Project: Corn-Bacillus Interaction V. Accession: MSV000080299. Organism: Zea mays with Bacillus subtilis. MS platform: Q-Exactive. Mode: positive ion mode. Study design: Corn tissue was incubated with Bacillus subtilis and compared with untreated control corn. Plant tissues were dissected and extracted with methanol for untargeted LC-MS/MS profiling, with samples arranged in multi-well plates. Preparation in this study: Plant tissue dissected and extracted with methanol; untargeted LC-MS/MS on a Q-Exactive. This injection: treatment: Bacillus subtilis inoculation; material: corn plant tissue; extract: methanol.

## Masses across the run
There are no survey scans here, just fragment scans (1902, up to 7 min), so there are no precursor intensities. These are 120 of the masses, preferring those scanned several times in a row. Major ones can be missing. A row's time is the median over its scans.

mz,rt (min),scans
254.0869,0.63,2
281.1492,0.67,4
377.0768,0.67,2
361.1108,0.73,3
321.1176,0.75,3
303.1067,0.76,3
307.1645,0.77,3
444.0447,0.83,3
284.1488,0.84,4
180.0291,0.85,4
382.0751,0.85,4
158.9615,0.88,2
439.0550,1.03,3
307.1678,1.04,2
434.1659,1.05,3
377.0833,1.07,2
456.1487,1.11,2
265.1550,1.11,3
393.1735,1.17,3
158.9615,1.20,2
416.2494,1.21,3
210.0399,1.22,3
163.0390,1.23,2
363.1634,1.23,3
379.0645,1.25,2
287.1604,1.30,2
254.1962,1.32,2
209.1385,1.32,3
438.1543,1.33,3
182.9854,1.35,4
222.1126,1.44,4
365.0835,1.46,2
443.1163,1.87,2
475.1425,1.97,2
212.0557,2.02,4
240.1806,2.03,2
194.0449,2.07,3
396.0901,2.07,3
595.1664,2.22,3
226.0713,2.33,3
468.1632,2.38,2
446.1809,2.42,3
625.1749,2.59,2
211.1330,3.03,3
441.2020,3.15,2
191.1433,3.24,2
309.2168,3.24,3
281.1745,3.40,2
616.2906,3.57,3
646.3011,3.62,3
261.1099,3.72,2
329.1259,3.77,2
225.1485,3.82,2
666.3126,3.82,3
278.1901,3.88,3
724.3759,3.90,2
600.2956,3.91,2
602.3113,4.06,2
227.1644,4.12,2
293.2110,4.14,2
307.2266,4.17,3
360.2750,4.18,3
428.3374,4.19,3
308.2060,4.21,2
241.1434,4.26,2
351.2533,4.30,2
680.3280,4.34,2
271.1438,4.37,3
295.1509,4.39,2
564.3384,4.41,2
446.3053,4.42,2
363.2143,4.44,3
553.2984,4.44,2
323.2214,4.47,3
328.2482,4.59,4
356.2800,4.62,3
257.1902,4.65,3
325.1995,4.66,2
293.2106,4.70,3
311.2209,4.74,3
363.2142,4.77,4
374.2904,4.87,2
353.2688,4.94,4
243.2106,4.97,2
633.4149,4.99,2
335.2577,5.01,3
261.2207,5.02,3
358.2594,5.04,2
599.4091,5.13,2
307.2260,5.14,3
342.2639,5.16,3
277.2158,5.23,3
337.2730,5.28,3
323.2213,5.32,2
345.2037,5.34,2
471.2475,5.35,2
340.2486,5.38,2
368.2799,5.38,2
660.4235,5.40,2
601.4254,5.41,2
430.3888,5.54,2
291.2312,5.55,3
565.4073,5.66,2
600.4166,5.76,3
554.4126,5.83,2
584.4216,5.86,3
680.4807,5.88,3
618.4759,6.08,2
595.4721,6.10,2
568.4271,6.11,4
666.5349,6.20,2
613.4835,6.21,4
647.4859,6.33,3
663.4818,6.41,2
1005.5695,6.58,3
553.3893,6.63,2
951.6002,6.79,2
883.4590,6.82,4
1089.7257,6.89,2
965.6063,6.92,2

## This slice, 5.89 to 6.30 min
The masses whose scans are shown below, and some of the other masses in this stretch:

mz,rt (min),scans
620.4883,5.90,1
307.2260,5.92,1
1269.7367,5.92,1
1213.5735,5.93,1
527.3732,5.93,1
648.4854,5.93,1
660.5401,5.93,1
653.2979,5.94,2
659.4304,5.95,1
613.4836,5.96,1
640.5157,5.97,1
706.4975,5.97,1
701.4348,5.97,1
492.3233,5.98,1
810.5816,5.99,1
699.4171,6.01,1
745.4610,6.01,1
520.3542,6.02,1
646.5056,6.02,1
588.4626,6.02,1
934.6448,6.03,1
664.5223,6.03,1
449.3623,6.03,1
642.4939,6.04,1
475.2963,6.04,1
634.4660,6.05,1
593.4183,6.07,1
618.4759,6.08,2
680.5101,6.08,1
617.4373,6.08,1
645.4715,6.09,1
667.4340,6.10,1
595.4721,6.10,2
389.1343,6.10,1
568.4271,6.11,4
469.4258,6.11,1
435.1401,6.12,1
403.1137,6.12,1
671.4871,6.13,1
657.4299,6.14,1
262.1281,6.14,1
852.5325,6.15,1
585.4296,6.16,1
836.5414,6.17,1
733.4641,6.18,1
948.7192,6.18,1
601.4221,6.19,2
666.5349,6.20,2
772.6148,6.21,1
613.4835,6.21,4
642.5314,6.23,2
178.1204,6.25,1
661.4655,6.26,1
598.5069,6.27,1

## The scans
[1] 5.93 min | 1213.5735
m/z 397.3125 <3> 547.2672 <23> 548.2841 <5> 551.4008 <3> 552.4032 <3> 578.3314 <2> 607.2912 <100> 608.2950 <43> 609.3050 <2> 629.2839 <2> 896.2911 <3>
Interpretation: Ion formula probably C72H77N8O10+. Some main peaks are unassigned, so the spectrum may be mixed.

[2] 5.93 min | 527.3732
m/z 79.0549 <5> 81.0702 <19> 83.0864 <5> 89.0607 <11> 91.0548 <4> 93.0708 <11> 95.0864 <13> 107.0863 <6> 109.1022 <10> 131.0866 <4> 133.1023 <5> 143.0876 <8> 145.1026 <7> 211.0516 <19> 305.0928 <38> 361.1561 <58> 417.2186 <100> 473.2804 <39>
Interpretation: Ion formula probably C33H51O5+. A better scan would help confirm this. Some main peaks are unassigned, so the spectrum may be mixed.

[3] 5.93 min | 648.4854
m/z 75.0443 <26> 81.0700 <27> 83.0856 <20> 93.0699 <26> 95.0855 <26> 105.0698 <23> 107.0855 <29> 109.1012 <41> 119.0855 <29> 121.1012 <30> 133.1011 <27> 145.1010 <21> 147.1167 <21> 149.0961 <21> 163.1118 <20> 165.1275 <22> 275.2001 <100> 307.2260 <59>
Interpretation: Ranked ion formulas (unconfirmed): C38H66NO7+, score 0.40; C35H70NO7S+, score 0.09. Low-mass fragments fit 147.1167 C11H15+, 145.1010 C11H13+, 119.0855 C9H11+, 109.1012 C8H13+, 107.0855 C8H11+, 105.0698 C8H9+, 95.0855 C7H11+, 93.0699 C7H9+, 83.0856 C6H11+, 81.0700 C6H9+, 75.0443 C3H7O2+.

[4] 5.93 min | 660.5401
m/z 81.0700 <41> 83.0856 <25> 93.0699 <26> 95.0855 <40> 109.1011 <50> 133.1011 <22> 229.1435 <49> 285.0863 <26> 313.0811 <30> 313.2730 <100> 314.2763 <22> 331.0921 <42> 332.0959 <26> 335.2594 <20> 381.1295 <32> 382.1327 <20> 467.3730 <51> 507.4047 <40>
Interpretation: Ion formula probably C37H74NO8+.
Fragment ions:
  335.2594 C21H35O3+
  313.2730 C19H37O3+
  229.1435 C12H21O4+
  109.1011 C8H13+
  95.0855 C7H11+
  93.0699 C7H9+
  83.0856 C6H11+
  81.0700 C6H9+

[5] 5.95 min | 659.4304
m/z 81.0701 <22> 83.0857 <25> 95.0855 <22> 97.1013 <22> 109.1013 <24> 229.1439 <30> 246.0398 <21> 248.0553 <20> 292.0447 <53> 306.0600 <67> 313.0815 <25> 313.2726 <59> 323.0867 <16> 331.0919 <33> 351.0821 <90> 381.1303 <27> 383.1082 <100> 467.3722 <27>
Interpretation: Low-mass fragments fit 109.1013 C8H13+, 97.1013 C7H13+, 95.0855 C7H11+, 83.0857 C6H11+, 81.0701 C6H9+.

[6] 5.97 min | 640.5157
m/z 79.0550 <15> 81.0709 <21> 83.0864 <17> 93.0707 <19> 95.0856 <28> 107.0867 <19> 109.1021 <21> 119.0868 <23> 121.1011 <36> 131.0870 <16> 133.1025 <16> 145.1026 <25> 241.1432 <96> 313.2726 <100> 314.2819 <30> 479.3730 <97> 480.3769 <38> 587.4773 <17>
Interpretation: Ion formula probably C37H70NO7+. Confidence 0.56.
Fragment ions:
  479.3730 C29H51O5+
  313.2726 C19H37O3+
  241.1432 C13H21O4+
  109.1021 C8H13+
  95.0856 C7H11+
  93.0707 C7H9+
  83.0864 C6H11+
  81.0709 C6H9+
  79.0550 C6H7+
Possible structures for C37H66O7 [M+NH4]+ (probability):
  0.20 Bullatacinone, CCCCCCCCCCC(O)C1CCC(C2CCC(C(O)CCCCCCCCCCC3CC(CC(C)=O)C(=O)O3)O2)O1
  0.04 gigantetronenin, CCCCCCCCCCCCC=CCCC(O)C(O)CCC(O)C1CCC(CCCCCC(O)CC2=CC(C)OC2=O)O1
  0.76 not listed

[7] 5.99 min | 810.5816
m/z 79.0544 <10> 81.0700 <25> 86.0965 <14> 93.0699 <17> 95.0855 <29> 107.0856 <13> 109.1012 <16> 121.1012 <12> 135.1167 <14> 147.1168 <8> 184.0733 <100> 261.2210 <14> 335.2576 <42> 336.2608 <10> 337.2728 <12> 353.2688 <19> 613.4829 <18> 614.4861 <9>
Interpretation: Low-mass fragments fit 147.1168 C11H15+, 135.1167 C10H15+, 109.1012 C8H13+, 107.0856 C8H11+, 95.0855 C7H11+, 93.0699 C7H9+, 86.0965 C5H12N+, 81.0700 C6H9+, 79.0544 C6H7+.

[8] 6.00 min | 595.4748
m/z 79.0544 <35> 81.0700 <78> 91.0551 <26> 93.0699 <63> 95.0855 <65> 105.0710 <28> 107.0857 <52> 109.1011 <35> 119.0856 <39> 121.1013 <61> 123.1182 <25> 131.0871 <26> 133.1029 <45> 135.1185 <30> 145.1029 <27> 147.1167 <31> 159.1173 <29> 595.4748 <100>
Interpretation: Composition C39H63O4+; not identified further. Confidence 1.00. Class: Glycerolipids.
Fragment ions:
  595.4748 precursor
  159.1173 C12H15+
  147.1167 C11H15+
  119.0856 C9H11+
  109.1011 C8H13+
  107.0857 C8H11+
  95.0855 C7H11+
  93.0699 C7H9+
  91.0551 C7H7+
  81.0700 C6H9+
  79.0544 C6H7+

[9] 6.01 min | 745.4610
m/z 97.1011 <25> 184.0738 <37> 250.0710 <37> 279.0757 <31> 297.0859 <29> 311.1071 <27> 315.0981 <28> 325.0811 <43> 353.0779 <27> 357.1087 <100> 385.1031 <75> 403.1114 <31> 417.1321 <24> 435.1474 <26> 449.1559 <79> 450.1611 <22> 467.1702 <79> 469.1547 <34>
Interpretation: Low-mass fragments fit 97.1011 C7H13+.

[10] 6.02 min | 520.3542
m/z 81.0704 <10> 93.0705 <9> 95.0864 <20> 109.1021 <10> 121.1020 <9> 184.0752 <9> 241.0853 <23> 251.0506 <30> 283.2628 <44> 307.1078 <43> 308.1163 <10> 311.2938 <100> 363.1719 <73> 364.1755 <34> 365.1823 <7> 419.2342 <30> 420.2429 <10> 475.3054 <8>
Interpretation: Ranked ion formulas (unconfirmed): C30H51NO4P+, score 0.20. Low-mass fragments fit 109.1021 C8H13+, 95.0864 C7H11+, 93.0705 C7H9+, 81.0704 C6H9+.

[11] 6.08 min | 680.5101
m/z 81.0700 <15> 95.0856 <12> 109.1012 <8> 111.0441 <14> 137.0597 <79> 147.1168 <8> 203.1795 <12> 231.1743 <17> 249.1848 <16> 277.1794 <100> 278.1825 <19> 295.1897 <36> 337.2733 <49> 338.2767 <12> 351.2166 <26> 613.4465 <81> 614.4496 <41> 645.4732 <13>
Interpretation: C39H70NO8+; most likely C39H66O8 as [M+NH4]+. No structure assigned. Confidence 0.94.
Fragment ions:
  645.4732 C39H65O7+ (H2O + NH3 lost)
  613.4465 C38H61O6+
  351.2166 C20H31O5+
  337.2733 C21H37O3+
  295.1897 C17H27O4+
  277.1794 C17H25O3+
  249.1848 C16H25O2+
  231.1743 C16H23O+
  203.1795 C15H23+
  147.1168 C11H15+
  137.0597 C8H9O2+
  111.0441 C6H7O2+
  109.1012 C8H13+
  95.0856 C7H11+
  81.0700 C6H9+

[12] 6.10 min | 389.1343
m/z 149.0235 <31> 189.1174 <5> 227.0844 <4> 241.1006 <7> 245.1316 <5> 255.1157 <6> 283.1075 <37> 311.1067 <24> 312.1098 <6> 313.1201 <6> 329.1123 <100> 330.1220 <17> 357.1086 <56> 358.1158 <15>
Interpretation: Ion formula probably C19H21N2O7+. Confidence 0.81.
Fragment ions:
  358.1158 C18H18N2O6+•
  357.1086 C18H17N2O6+ (CH4O lost)
  330.1220 C17H18N2O5+•
  329.1123 C17H17N2O5+ (C2H4O2 lost)
  313.1201 C17H17N2O4+ (C2H4O3 lost)
  283.1075 C16H15N2O3+
  227.0844 C18H11+
  149.0235 C8H5O3+

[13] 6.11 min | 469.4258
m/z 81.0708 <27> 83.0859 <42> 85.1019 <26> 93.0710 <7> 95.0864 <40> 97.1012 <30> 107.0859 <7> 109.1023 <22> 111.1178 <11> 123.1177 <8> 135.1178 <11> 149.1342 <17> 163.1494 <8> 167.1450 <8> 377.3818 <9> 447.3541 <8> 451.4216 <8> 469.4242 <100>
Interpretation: A weak lead: MG 26:1, C29H56O4, [M+H]+. Confidence 0.51.
Fragment ions:
  469.4242 precursor
  135.1178 C10H15+
  123.1177 C9H15+
  111.1178 C8H15+
  107.0859 C8H11+
  97.1012 C7H13+
  95.0864 C7H11+
  85.1019 C6H13+
  83.0859 C6H11+
  81.0708 C6H9+

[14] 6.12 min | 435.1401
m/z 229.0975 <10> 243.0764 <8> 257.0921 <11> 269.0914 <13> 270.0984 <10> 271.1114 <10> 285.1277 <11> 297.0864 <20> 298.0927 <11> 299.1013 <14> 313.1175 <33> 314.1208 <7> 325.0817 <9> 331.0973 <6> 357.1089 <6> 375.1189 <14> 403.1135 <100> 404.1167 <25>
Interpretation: Ranked ion formulas (unconfirmed): C21H27N2O4S2+, score 0.36. Mass differences fit CH4O to 403.1135, C2H4O2 to 375.1189.

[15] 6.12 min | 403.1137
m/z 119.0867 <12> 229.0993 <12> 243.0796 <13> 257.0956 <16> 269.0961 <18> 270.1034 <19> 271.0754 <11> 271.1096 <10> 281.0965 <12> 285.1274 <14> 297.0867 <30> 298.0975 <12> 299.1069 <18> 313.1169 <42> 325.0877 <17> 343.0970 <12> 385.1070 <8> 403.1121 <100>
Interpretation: No annotation.

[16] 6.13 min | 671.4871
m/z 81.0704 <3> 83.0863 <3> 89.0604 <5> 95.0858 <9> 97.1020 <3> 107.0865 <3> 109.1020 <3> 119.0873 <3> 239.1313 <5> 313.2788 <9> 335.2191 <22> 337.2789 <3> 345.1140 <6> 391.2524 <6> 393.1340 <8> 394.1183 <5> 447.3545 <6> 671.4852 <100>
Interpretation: Ion formula probably C41H67O7+.

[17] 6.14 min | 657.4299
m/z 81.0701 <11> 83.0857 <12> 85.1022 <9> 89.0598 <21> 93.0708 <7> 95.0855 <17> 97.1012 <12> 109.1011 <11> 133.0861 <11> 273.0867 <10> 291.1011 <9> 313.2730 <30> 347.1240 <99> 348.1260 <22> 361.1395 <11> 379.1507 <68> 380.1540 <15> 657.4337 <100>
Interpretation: Low-mass fragments fit 109.1011 C8H13+, 97.1012 C7H13+, 95.0855 C7H11+, 93.0708 C7H9+, 89.0598 C4H9O2+, 85.1022 C6H13+, 83.0857 C6H11+, 81.0701 C6H9+. Commonly read as 89.0598 (polyethylene glycol unit), though other structures fit.

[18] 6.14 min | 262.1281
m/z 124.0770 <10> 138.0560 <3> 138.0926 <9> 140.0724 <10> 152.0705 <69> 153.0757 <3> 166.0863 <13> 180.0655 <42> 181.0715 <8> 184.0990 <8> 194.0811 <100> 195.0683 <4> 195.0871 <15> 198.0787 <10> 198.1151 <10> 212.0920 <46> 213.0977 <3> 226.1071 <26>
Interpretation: [M+H]+ of C11H19NO6; a weak lead is Mycosporine serinol, COC1=C(NC(CO)CO)CC(O)(CO)CC1=O or something close to it. Confidence 0.61.
Fragment ions:
  226.1071 C11H16NO4+ (2 H2O lost)
  212.0920 C10H14NO4+
  194.0811 C10H12NO3+
  180.0655 C9H10NO3+
  166.0863 C9H12NO2+
  152.0705 C8H10NO2+
Possible structures for C11H19NO6 [M+H]+ (probability):
  0.46 Mycosporine serinol, COC1=C(NC(CO)CO)CC(O)(CO)CC1=O
  0.54 not listed

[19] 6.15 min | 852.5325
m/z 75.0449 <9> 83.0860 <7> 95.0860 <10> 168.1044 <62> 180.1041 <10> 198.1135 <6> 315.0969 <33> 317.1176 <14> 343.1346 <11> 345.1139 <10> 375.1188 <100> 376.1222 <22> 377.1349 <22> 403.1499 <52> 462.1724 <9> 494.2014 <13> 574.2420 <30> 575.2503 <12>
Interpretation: Ion formula probably C53H71N3NaO5+. This ion alone may not settle the call. Confidence 0.57.
Fragment ions:
  574.2420 C34H35N2NaO5+•
  345.1139 C22H17O4+
  343.1346 C23H19O3+
  317.1176 C21H17O3+
  198.1135 C10H16NO3+
  95.0860 C7H11+
  83.0860 C6H11+
  75.0449 C3H7O2+

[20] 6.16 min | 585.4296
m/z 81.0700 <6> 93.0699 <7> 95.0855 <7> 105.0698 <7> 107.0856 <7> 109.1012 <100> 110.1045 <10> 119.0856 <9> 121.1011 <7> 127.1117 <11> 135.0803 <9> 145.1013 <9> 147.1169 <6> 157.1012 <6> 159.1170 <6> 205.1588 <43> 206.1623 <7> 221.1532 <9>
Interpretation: C40H57O3+; most likely C40H56O3 as [M+H]+. No structure assigned. Confidence 0.90. Class: Prenol lipids.
Fragment ions:
  221.1532 C14H21O2+
  205.1588 C14H21O+
  159.1170 C12H15+
  157.1012 C12H13+
  147.1169 C11H15+
  145.1013 C11H13+
  135.0803 C9H11O+
  127.1117 C8H15O+
  119.0856 C9H11+
  109.1012 C8H13+
  107.0856 C8H11+
  105.0698 C8H9+
  95.0855 C7H11+
  93.0699 C7H9+
  81.0700 C6H9+
Possible structures for C40H56O3 [M+H]+ (probability):
  0.08 CC(=O)CCCC(C)(C)C(=O)C=CC(C)=CC=CC(C)=CC=CC=C(C)C=CC=C(C)C=CC12OC1(C)CCCC2(C)C
  0.07 CC(C#CC1=C(C)CC(O)CC1(C)C)=CCCC(C)=CC=CC=C(C)C=CC=C(C)C=CC12OC1(C)CC(O)CC2(C)C
  0.05 capsanthin, CC(C=CC=C(C)C=CC(=O)C1(C)CC(O)CC1(C)C)=CC=CC=C(C)C=CC=C(C)C=CC1=C(C)CC(O)CC1(C)C
  0.80 not listed

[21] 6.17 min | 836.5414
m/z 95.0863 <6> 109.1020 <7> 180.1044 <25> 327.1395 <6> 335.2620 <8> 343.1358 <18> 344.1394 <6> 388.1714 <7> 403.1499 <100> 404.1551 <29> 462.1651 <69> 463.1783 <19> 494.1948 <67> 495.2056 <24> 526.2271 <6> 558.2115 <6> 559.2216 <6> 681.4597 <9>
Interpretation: Low-mass fragments fit 109.1020 C8H13+, 95.0863 C7H11+.

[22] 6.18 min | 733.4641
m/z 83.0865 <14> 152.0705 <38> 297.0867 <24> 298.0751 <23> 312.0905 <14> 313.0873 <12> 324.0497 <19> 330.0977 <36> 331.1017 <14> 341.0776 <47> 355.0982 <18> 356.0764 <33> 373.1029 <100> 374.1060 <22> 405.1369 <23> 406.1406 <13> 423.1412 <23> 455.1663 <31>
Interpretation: Ranked ion formulas (unconfirmed): C40H65N2O10+, score 0.09. Low-mass fragments fit 83.0865 C6H11+.

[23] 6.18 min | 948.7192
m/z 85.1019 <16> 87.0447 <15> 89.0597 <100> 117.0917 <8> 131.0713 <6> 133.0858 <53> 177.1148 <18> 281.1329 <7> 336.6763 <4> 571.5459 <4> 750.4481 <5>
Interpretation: C48H102NO16+; most likely C48H98O16 as [M+NH4]+. No structure assigned. Confidence 0.88.
Fragment ions:
  281.1329 C22H17+
  177.1148 C11H15NO+•
  131.0713 C6H11O3+
  117.0917 C6H13O2+
  89.0597 C4H9O2+
  87.0447 C4H7O2+
  85.1019 C6H13+
Possible structures for C48H98O16 [M+NH4]+ (probability):
  0.48 CCCCCCCCCCCCCCCCCCOCCOCCOCCOCCOCCOCCOCCOCCOCCOCCOCCOCCOCCOCCOCCO
  0.52 not listed

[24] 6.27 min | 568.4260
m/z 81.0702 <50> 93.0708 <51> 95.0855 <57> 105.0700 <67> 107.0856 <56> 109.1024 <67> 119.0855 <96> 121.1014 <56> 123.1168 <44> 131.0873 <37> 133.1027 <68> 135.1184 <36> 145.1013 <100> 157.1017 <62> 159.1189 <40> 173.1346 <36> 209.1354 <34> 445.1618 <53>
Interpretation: Low-mass fragments fit 157.1017 C12H13+, 145.1013 C11H13+, 123.1168 C9H15+, 119.0855 C9H11+, 107.0856 C8H11+, 105.0700 C8H9+, 95.0855 C7H11+, 93.0708 C7H9+, 81.0702 C6H9+.

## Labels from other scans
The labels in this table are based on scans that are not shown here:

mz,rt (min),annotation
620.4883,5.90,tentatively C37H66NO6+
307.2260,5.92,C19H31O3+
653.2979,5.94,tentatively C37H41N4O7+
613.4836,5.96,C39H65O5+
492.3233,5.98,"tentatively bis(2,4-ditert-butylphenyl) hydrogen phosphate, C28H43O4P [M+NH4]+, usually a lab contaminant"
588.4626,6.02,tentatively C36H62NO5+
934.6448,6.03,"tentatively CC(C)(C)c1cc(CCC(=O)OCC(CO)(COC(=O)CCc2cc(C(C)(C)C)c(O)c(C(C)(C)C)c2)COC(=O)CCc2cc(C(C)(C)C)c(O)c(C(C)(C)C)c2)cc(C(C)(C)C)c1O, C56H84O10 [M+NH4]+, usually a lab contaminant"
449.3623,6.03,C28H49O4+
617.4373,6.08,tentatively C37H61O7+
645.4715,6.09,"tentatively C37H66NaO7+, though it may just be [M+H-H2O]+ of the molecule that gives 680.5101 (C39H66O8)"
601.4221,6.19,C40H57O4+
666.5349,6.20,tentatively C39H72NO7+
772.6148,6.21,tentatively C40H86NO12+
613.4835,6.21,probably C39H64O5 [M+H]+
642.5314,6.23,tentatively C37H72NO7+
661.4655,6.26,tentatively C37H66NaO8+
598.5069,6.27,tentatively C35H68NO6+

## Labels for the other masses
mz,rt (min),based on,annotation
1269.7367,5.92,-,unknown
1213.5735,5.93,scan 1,tentatively C72H77N8O10+ (the spectrum may be mixed)
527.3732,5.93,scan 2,tentatively C33H51O5+ (the spectrum may be mixed)
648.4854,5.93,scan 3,unknown
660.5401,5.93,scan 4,tentatively C37H74NO8+
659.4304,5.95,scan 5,unknown
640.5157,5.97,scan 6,tentatively C37H70NO7+
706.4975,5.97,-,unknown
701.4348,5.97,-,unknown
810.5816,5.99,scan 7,unknown
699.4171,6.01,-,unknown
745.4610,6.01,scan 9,unknown
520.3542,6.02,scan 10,unknown
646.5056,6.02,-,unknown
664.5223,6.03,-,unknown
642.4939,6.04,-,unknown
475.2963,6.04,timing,"probably [M+H]+ of the molecule that gives 492.3233 (C28H43O4P), usually a lab contaminant"
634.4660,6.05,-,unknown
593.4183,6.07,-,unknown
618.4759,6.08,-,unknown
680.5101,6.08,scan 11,probably C39H66O8 [M+NH4]+
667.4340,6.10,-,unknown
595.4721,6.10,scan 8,C39H63O4+
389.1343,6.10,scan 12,tentatively C19H21N2O7+
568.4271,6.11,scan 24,unknown
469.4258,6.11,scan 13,"tentatively MG 26:1, C29H56O4 [M+H]+"
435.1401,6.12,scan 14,unknown
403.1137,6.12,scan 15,unknown
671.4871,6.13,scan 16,tentatively C41H67O7+
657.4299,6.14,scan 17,unknown
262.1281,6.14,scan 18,"tentatively Mycosporine serinol or an isomer, C11H19NO6 [M+H]+"
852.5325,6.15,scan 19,tentatively C53H71N3NaO5+
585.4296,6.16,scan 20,probably C40H56O3 [M+H]+
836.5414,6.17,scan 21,unknown
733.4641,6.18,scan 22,unknown
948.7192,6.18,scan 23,probably C48H98O16 [M+NH4]+
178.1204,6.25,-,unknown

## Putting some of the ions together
- At 5.98 min, 2 masses probably come from one molecule, tentatively bis(2,4-ditert-butylphenyl) hydrogen phosphate (C28H43O4P), usually a lab contaminant: 492.3233 [M+NH4]+ and 475.2963 [M+H]+.